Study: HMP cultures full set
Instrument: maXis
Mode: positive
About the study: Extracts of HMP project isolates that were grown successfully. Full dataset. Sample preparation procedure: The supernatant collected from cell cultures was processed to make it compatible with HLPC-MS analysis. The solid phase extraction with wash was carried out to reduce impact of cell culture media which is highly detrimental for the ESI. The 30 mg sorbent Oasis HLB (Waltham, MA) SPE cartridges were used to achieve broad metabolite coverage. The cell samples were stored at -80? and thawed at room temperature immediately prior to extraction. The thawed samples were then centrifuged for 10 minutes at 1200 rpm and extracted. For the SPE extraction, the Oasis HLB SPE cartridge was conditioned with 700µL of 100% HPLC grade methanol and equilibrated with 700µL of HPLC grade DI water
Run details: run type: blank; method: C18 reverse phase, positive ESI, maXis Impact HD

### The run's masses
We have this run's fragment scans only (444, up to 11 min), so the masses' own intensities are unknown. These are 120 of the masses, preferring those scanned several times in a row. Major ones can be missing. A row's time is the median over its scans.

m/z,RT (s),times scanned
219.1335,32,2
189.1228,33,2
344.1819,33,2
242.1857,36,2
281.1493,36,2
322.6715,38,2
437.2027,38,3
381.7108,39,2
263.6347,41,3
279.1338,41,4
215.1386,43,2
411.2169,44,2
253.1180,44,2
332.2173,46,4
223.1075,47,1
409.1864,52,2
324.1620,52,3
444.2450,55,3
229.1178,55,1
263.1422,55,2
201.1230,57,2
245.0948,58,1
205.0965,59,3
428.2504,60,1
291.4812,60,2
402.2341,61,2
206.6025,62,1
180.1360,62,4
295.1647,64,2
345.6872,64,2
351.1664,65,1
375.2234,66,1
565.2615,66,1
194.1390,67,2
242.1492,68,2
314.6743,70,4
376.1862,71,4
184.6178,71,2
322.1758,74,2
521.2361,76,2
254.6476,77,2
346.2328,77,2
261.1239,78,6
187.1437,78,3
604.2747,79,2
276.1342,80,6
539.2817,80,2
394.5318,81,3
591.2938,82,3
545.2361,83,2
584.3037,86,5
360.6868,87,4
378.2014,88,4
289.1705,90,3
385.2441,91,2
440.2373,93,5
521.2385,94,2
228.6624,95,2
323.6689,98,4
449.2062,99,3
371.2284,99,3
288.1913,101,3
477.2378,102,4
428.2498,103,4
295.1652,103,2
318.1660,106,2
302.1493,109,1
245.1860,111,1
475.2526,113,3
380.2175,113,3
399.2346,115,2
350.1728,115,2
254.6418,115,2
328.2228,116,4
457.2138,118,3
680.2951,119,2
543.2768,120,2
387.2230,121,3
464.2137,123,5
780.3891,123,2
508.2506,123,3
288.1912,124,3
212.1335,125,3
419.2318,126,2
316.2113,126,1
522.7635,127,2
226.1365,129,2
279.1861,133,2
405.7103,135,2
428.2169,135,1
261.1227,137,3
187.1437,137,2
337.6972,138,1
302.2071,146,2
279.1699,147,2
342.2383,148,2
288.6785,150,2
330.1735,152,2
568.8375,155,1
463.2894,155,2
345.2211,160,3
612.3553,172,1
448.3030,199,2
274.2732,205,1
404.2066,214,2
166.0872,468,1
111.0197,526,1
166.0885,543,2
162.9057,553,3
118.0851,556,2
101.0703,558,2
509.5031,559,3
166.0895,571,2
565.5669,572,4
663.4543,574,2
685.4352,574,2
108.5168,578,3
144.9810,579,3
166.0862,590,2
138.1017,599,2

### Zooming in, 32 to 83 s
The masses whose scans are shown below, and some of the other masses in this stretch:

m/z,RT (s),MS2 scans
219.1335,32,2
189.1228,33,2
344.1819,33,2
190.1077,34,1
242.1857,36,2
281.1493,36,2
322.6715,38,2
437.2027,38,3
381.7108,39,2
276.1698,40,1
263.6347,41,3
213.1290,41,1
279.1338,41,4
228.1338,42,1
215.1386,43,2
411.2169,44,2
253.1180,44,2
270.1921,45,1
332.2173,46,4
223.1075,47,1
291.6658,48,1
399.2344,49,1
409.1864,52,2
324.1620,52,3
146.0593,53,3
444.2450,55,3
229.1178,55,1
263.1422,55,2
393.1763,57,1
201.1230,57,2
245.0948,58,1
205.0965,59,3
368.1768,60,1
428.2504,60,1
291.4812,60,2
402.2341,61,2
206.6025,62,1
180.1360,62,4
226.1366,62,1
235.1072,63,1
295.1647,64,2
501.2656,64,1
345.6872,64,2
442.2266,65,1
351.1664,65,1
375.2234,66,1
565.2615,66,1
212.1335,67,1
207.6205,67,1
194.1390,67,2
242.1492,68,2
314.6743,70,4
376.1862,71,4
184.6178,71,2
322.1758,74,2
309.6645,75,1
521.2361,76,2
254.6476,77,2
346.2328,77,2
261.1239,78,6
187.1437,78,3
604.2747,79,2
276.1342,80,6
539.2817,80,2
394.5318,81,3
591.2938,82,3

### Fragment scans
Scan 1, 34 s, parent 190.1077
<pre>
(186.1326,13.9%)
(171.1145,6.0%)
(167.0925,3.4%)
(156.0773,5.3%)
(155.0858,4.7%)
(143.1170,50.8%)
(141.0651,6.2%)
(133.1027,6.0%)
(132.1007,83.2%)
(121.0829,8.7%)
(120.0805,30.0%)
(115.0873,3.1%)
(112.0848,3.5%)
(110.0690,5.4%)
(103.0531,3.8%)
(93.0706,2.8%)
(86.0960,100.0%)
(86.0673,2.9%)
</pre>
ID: Composition C8H16NO4+; not identified further.
Fragment ions:
- m/z 86.0960 C5H12N+
- m/z 132.1007 C6H14NO2+

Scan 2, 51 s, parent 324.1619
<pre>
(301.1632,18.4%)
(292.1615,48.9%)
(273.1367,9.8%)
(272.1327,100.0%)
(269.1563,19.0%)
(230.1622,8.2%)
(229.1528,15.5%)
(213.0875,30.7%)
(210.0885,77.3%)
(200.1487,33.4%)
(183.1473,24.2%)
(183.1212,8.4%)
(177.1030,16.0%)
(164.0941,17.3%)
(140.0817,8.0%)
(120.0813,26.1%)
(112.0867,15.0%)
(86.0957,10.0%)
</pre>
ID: Ion formula probably C20H22NO3+. A better scan would help confirm this. Some main peaks are unassigned, so the spectrum may be mixed.

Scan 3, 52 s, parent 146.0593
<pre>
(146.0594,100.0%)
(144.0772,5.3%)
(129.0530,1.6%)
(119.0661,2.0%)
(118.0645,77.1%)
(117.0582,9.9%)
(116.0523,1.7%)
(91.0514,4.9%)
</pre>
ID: Ion formula probably C9H8NO+. A better scan would help confirm this.
Fragment ions:
- m/z 118.0645 C8H8N+
- m/z 146.0594 C9H8NO+ precursor

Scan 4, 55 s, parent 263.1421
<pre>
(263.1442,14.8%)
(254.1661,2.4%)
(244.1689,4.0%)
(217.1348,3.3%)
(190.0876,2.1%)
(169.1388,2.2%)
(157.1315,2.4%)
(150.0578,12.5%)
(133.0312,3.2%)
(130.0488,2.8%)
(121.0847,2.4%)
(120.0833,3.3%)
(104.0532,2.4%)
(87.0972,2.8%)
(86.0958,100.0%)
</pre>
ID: [M+H]+ of C11H22N2O3S. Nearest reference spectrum H-Ile-Met-OH, C(CC(NC(=O)C(N)C(C)CC)C(=O)O)SC; the fit is partial, so an isomer is as likely. Could also be Leu-met (CSCCC(NC(=O)C(N)CC(C)C)C(=O)O).
Fragment ions:
- m/z 86.0958 C5H12N+
- m/z 104.0532 C4H10NS+
- m/z 130.0488 C5H8NO3+
- m/z 133.0312 C5H9O2S+
- m/z 150.0578 C5H12NO2S+
- m/z 217.1348 C10H21N2OS+

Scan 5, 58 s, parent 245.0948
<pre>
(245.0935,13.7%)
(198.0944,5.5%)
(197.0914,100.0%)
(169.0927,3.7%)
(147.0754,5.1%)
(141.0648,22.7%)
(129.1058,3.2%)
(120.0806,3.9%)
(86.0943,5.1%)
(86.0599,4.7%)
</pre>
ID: [M+H]+ of C10H16N2O3S; a weak lead is CSCCC1NC(=O)C2CC(O)CN2C1=O or something close to it.
Fragment ions:
- m/z 86.0599 C4H8NO+
- m/z 141.0648 C6H9N2O2+
- m/z 147.0754 C5H11N2O3+
- m/z 197.0914 C9H13N2O3+
- m/z 245.0935 C10H17N2O3S+ precursor

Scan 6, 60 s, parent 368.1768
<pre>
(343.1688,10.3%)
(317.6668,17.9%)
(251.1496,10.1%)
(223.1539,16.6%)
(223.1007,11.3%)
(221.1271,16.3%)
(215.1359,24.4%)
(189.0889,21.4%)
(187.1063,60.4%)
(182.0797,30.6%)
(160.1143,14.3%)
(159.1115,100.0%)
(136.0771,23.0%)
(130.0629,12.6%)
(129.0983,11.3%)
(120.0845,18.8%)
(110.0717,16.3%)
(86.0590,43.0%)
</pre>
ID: Fragments with one fitting formula: 86.0590 C4H8NO+.

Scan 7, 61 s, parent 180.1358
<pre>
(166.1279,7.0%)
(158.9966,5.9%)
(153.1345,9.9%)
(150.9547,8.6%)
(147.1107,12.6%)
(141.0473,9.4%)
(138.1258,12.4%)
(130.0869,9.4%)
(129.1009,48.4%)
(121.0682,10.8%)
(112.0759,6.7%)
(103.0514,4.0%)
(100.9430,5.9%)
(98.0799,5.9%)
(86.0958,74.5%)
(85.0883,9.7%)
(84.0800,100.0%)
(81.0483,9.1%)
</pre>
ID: Mass differences fit C2H2O to 138.1258. Fragments with one fitting formula: 86.0958 C5H12N+, 84.0800 C5H10N+.

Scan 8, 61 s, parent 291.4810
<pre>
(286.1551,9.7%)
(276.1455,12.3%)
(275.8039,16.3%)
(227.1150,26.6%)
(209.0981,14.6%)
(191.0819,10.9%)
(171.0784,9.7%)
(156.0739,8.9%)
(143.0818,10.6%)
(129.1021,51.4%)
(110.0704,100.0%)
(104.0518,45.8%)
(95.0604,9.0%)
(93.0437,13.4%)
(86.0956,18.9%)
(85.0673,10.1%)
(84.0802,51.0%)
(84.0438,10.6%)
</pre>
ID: Fragments with one fitting formula: 86.0956 C5H12N+, 84.0802 C5H10N+, 84.0438 C4H6NO+.

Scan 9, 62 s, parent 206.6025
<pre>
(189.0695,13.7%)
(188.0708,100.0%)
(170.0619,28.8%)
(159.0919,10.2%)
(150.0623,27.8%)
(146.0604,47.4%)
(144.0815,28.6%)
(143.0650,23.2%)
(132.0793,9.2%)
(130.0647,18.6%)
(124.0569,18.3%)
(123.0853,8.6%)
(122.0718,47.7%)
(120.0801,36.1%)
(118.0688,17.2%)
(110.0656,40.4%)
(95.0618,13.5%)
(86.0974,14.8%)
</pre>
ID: No confident match or formula.

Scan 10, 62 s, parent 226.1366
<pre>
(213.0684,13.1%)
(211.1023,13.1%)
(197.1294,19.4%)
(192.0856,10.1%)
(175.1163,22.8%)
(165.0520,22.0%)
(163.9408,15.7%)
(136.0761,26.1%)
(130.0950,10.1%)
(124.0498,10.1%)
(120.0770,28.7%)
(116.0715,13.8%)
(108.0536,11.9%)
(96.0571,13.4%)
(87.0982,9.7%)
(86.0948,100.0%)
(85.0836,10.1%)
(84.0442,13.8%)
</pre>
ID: Fragments with one fitting formula: 86.0948 C5H12N+.

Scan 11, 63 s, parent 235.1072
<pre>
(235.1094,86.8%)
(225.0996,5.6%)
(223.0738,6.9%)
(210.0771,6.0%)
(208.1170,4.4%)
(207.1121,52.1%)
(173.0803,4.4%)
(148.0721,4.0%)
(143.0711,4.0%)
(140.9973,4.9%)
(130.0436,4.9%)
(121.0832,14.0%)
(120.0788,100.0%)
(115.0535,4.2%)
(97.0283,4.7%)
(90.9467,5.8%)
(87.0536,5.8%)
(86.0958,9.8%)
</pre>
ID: Mass differences fit CO to 207.1121. Fragments with one fitting formula: 87.0536 C3H7N2O+, 86.0958 C5H12N+.

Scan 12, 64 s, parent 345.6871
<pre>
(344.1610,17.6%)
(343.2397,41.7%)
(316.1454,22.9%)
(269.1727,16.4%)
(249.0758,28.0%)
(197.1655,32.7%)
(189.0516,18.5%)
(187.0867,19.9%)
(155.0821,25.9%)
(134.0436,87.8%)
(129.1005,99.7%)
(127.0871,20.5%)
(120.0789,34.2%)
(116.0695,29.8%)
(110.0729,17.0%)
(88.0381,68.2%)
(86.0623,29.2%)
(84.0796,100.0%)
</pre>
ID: Fragments with one fitting formula: 127.0871 C6H11N2O+, 116.0695 C5H10NO2+, 88.0381 C3H6NO2+, 84.0796 C5H10N+.

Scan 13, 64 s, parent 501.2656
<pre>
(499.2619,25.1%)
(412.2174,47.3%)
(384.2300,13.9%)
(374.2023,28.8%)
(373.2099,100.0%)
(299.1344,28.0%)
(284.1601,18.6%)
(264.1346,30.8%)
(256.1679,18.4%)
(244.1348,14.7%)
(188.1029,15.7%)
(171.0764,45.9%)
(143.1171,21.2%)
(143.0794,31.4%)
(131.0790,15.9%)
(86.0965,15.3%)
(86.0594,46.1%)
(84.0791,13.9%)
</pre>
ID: C21H37N6O8+; most likely C21H36N6O8 as [M+H]+. No structure assigned.
Fragment ions:
- m/z 84.0791 C5H10N+
- m/z 86.0594 C4H8NO+
- m/z 86.0965 C5H12N+
- m/z 143.1171 C7H15N2O+
- m/z 171.0764 C7H11N2O3+
- m/z 188.1029 C7H14N3O3+
- m/z 256.1679 C17H22NO+
- m/z 284.1601 C13H22N3O4+
- m/z 299.1344 C12H19N4O5+
- m/z 374.2023 C15H28N5O6+
- m/z 384.2300 C15H34N3O8+
- m/z 412.2174 C18H30N5O6+

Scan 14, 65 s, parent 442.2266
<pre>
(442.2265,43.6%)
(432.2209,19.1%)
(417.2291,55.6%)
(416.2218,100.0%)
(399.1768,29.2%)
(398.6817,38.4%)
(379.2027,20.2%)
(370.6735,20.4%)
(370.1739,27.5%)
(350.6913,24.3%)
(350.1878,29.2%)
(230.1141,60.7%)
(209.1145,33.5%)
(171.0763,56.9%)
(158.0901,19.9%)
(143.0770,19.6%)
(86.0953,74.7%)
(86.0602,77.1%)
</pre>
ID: Fragments with one fitting formula: 86.0953 C5H12N+, 86.0602 C4H8NO+.

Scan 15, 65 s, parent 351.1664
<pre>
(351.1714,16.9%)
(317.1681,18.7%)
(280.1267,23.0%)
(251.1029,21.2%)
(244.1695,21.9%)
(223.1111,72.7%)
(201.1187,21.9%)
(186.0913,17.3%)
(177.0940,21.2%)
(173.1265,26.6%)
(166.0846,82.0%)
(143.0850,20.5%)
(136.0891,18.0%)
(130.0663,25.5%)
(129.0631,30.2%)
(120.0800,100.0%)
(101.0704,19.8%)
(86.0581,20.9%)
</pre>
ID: C16H23N4O5+; most likely C16H22N4O5 as [M+H]+. No structure assigned.
Fragment ions:
- m/z 101.0704 C4H9N2O+
- m/z 143.0850 C11H11+
- m/z 166.0846 C9H12NO2+
- m/z 173.1265 C8H17N2O2+
- m/z 186.0913 C12H12NO+
- m/z 251.1029 C12H15N2O4+
- m/z 280.1267 C13H18N3O4+
Possible structures for C16H22N4O5 [M+H]+ (probability):
- CC(N)C(=O)NCC(=O)NCC(=O)NC(Cc1ccccc1)C(=O)O (in silico): 0.11
- Gln-Gly-Phe, NC(=O)CCC(N)C(=O)NCC(=O)NC(Cc1ccccc1)C(=O)O: 0.07
- Ala-Asn-Phe, CC(N)C(=O)NC(CC(N)=O)C(=O)NC(Cc1ccccc1)C(=O)O: 0.05
- not listed: 0.77

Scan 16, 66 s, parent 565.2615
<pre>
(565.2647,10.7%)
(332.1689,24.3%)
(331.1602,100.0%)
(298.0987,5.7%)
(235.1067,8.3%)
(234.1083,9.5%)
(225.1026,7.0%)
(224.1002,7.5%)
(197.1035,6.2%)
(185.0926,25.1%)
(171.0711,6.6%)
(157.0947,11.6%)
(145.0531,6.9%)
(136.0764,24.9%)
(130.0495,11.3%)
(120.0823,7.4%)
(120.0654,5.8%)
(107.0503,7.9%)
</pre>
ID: C25H37N6O9+; most likely C25H36N6O9 as [M+H]+. No structure assigned. A better scan would help confirm this.
Fragment ions:
- m/z 130.0495 C5H8NO3+
- m/z 185.0926 C11H11N3+•
- m/z 225.1026 C14H13N2O+
- m/z 234.1083 C8H16N3O5+
- m/z 235.1067 C12H15N2O3+
- m/z 298.0987 C7H16N5O8+
- m/z 331.1602 C13H23N4O6+
- m/z 565.2647 C25H37N6O9+ precursor
Possible structures for C25H36N6O9 [M+H]+ (probability):
- CC(N)C(=O)NC(Cc1ccc(O)cc1)C(=O)N1CCCC1C(=O)NC(CO)C(=O)NCC(=O)NC(C)C(=O)O (in silico): 0.09
- CC(NC(=O)CNC(=O)C(CO)NC(=O)C1CCCN1C(=O)C(C)NC(=O)C(N)Cc1ccc(O)cc1)C(=O)O (in silico): 0.03
- not listed: 0.88

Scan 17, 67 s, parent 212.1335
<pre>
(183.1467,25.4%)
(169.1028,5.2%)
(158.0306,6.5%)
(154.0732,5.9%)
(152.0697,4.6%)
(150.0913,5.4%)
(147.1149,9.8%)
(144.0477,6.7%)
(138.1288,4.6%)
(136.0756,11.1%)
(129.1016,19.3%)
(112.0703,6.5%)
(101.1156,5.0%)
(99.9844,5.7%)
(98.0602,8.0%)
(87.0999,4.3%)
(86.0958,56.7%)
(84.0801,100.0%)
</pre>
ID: Unassigned.

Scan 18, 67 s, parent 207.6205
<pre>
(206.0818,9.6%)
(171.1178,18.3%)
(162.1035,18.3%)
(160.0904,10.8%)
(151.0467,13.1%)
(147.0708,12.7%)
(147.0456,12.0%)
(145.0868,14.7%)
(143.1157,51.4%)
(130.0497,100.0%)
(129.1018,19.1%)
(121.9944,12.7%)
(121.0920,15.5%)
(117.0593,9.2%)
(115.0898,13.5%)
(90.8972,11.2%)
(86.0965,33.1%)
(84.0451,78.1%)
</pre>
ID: Not annotated.

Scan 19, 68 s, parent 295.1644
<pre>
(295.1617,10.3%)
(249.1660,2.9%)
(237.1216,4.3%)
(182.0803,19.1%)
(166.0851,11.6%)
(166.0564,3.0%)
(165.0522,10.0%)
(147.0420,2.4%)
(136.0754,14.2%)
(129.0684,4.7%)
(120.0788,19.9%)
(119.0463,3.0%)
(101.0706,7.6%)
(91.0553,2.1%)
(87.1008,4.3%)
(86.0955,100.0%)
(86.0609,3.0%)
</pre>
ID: [M+H]+ of C15H22N2O4; a weak lead is H-Leu-Tyr-OH, CC(C)CC(N)C(=O)NC(Cc1ccc(O)cc1)C(=O)O or something close to it.
Fragment ions:
- m/z 86.0955 C5H12N+
- m/z 101.0706 C4H9N2O+
- m/z 129.0684 C10H9+
- m/z 136.0754 C8H10NO+
- m/z 166.0851 C9H12NO2+
- m/z 182.0803 C9H12NO3+
- m/z 237.1216 C12H17N2O3+
- m/z 295.1617 C15H23N2O4+ precursor

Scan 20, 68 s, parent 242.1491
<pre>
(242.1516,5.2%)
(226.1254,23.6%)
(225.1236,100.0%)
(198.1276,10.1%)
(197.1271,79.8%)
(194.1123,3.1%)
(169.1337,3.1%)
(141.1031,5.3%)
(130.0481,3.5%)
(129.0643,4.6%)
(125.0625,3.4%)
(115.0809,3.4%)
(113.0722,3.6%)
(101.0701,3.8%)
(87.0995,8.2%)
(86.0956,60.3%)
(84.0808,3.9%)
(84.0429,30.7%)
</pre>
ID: [M+H]+ of C11H19N3O3; a weak lead is CC(C)CC1NC(=O)C(CCC(N)=O)NC1=O or something close to it. Class: Carboxylic acids and derivatives.
Fragment ions:
- m/z 84.0429 C4H6NO+
- m/z 86.0956 C5H12N+
- m/z 129.0643 C5H9N2O2+
- m/z 197.1271 C10H17N2O2+
- m/z 225.1236 C11H17N2O3+

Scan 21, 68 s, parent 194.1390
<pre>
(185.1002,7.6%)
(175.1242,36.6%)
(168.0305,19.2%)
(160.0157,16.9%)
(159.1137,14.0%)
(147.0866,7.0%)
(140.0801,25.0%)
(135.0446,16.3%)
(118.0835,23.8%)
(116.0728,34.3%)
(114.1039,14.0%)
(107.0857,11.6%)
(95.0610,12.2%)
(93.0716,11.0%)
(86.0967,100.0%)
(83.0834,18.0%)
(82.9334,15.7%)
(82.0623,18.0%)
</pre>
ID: Ion formula probably C8H20NO4+. A better scan would help confirm this. Some main peaks are unassigned, so the spectrum may be mixed.

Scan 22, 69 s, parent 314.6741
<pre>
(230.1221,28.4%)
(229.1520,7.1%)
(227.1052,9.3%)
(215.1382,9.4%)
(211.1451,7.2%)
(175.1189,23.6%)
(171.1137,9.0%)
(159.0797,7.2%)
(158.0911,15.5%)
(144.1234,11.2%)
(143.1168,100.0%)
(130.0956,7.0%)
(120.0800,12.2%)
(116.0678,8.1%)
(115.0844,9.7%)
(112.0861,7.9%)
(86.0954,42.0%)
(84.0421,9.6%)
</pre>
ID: Fragments with one fitting formula: 86.0954 C5H12N+.

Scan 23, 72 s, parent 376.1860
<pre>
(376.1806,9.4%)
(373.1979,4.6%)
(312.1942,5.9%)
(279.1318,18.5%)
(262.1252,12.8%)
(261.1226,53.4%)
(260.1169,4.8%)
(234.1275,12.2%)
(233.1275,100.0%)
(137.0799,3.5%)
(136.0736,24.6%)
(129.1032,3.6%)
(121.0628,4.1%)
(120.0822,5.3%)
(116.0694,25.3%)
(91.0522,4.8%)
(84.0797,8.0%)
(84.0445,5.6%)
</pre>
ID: [M+H]+ of C19H25N3O5; probably Pro-Tyr-Pro, O=C(NC(Cc1ccc(O)cc1)C(=O)N1CCCC1C(=O)O)C1CCCN1 or a near isomer.
Fragment ions:
- m/z 84.0445 C4H6NO+
- m/z 84.0797 C5H10N+
- m/z 116.0694 C5H10NO2+
- m/z 233.1275 C13H17N2O2+
- m/z 234.1275 C17H16N+
- m/z 260.1169 C17H14N3+
- m/z 261.1226 C14H17N2O3+
- m/z 279.1318 C14H19N2O4+
- m/z 376.1806 C19H26N3O5+ precursor

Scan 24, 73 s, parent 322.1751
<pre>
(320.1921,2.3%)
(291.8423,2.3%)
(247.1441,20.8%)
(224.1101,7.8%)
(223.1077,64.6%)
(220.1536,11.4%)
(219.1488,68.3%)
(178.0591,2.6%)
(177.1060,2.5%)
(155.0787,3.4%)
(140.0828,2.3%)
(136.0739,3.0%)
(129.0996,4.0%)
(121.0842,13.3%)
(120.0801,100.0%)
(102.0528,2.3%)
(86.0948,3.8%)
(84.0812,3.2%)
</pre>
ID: [M+H]+ of C16H23N3O4; probably Val-Phe-Gly, CC(C)C(N)C(=O)NC(Cc1ccccc1)C(=O)NCC(=O)O or a near isomer.
Fragment ions:
- m/z 219.1488 C13H19N2O+
- m/z 223.1077 C11H15N2O3+
- m/z 247.1441 C14H19N2O2+

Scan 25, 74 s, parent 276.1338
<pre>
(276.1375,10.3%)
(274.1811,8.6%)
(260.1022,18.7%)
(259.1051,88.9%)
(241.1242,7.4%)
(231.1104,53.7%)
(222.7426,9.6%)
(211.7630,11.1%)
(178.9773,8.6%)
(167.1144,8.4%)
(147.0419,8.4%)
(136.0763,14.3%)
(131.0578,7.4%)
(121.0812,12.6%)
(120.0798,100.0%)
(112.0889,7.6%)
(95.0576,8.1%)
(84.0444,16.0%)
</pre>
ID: C14H18N3O3+; most likely C14H17N3O3 as [M+H]+. No structure assigned.
Fragment ions:
- m/z 84.0444 C4H6NO+
- m/z 231.1104 C13H15N2O2+
- m/z 259.1051 C14H15N2O3+
- m/z 260.1022 C13H14N3O3+

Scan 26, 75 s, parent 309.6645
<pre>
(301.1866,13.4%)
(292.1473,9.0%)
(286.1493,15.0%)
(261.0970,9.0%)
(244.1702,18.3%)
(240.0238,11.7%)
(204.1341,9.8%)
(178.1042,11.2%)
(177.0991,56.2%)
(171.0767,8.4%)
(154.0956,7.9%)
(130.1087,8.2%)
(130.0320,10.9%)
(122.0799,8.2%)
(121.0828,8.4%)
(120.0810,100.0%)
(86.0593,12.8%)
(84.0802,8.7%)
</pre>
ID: Fragments with one fitting formula: 86.0593 C4H8NO+, 84.0802 C5H10N+.

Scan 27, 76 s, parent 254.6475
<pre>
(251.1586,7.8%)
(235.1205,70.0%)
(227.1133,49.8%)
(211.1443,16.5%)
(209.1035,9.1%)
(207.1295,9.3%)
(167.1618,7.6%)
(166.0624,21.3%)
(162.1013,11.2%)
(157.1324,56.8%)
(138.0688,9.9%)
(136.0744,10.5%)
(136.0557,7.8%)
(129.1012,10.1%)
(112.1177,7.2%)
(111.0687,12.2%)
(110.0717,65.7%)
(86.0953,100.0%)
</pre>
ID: No confident match or formula.

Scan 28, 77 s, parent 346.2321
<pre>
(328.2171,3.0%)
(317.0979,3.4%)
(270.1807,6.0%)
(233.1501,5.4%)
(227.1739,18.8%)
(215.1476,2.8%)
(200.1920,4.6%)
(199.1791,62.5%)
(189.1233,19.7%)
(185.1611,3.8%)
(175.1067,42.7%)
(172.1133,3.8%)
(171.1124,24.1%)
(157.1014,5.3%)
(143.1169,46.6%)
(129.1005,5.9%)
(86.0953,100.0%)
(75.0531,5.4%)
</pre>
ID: Ion formula probably C16H32N3O5+.
Fragment ions:
- m/z 86.0953 C5H12N+
- m/z 143.1169 C7H15N2O+
- m/z 157.1014 C12H13+
- m/z 171.1124 C8H15N2O2+
- m/z 175.1067 C7H15N2O3+
- m/z 189.1233 C8H17N2O3+
- m/z 199.1791 C11H23N2O+
- m/z 227.1739 C12H23N2O2+
- m/z 233.1501 C10H21N2O4+
- m/z 270.1807 C13H24N3O3+

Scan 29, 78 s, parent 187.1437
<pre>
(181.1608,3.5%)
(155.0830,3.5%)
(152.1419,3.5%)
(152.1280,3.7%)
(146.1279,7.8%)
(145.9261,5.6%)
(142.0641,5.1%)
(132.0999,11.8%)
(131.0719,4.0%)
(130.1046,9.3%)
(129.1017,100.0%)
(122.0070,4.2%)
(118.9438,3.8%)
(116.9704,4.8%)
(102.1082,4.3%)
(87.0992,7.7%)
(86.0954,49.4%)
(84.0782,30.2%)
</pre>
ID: C9H19N2O2+; most likely C9H18N2O2 as [M+H]+. No structure assigned. A better scan would help confirm this.
Fragment ions:
- m/z 86.0954 C5H12N+

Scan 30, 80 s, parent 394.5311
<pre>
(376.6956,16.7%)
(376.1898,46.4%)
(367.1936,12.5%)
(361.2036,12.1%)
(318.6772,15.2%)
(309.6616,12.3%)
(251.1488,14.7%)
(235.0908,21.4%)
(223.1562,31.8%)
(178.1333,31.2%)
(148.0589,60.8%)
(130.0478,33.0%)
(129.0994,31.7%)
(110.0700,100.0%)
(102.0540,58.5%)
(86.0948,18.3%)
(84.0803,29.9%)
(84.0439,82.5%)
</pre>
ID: Fragments with one fitting formula: 102.0540 C4H8NO2+, 86.0948 C5H12N+, 84.0803 C5H10N+, 84.0439 C4H6NO+.

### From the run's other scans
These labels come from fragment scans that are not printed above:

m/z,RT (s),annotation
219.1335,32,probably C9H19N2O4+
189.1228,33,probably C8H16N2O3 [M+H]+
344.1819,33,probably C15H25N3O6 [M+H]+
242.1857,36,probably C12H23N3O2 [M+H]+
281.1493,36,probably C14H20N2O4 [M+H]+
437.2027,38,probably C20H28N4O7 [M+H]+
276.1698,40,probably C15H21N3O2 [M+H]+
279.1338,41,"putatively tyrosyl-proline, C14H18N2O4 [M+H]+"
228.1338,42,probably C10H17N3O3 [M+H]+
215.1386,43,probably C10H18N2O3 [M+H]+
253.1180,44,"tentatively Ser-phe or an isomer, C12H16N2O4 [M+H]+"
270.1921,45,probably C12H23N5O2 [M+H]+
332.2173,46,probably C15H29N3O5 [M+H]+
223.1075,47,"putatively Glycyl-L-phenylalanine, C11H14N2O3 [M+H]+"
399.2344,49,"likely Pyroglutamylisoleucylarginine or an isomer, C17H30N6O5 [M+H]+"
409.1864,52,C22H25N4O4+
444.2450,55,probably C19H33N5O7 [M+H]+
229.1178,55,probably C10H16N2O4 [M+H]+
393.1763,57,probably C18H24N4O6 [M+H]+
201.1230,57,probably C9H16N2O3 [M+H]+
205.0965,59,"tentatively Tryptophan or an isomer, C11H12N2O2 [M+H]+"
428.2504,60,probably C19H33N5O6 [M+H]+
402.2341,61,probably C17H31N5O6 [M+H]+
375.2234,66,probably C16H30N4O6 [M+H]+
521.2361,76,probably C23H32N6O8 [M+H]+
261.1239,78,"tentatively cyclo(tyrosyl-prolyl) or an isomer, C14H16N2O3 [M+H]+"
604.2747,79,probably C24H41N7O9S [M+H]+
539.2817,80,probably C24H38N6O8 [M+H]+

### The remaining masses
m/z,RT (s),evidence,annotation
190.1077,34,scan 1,C8H16NO4+
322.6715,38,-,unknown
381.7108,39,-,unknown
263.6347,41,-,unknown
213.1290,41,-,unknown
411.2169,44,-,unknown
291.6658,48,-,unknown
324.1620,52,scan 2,tentatively C20H22NO3+ (the spectrum may be mixed)
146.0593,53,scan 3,tentatively C9H8NO+
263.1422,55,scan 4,"tentatively H-Ile-Met-OH or an isomer, C11H22N2O3S [M+H]+"
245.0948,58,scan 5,"tentatively CSCCC1NC(=O)C2CC(O)CN2C1=O or an isomer, C10H16N2O3S [M+H]+"
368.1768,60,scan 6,unknown
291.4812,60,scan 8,unknown
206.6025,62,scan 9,unknown
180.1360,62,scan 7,unknown
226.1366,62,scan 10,unknown
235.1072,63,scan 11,unknown
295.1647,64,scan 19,"tentatively H-Leu-Tyr-OH or an isomer, C15H22N2O4 [M+H]+"
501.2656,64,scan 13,probably C21H36N6O8 [M+H]+
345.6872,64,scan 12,unknown
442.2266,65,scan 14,unknown
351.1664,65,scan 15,probably C16H22N4O5 [M+H]+
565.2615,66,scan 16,probably C25H36N6O9 [M+H]+
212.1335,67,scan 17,unknown
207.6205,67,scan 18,unknown
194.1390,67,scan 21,tentatively C8H20NO4+ (the spectrum may be mixed)
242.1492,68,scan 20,"tentatively CC(C)CC1NC(=O)C(CCC(N)=O)NC1=O or an isomer, C11H19N3O3 [M+H]+"
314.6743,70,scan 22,unknown
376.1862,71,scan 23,"likely Pro-Tyr-Pro or an isomer, C19H25N3O5 [M+H]+"
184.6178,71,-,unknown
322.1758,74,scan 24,"likely Val-Phe-Gly or an isomer, C16H23N3O4 [M+H]+"
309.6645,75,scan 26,unknown
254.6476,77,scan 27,unknown
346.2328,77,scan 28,tentatively C16H32N3O5+
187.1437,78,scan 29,probably C9H18N2O2 [M+H]+
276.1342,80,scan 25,probably C14H17N3O3 [M+H]+
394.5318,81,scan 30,unknown
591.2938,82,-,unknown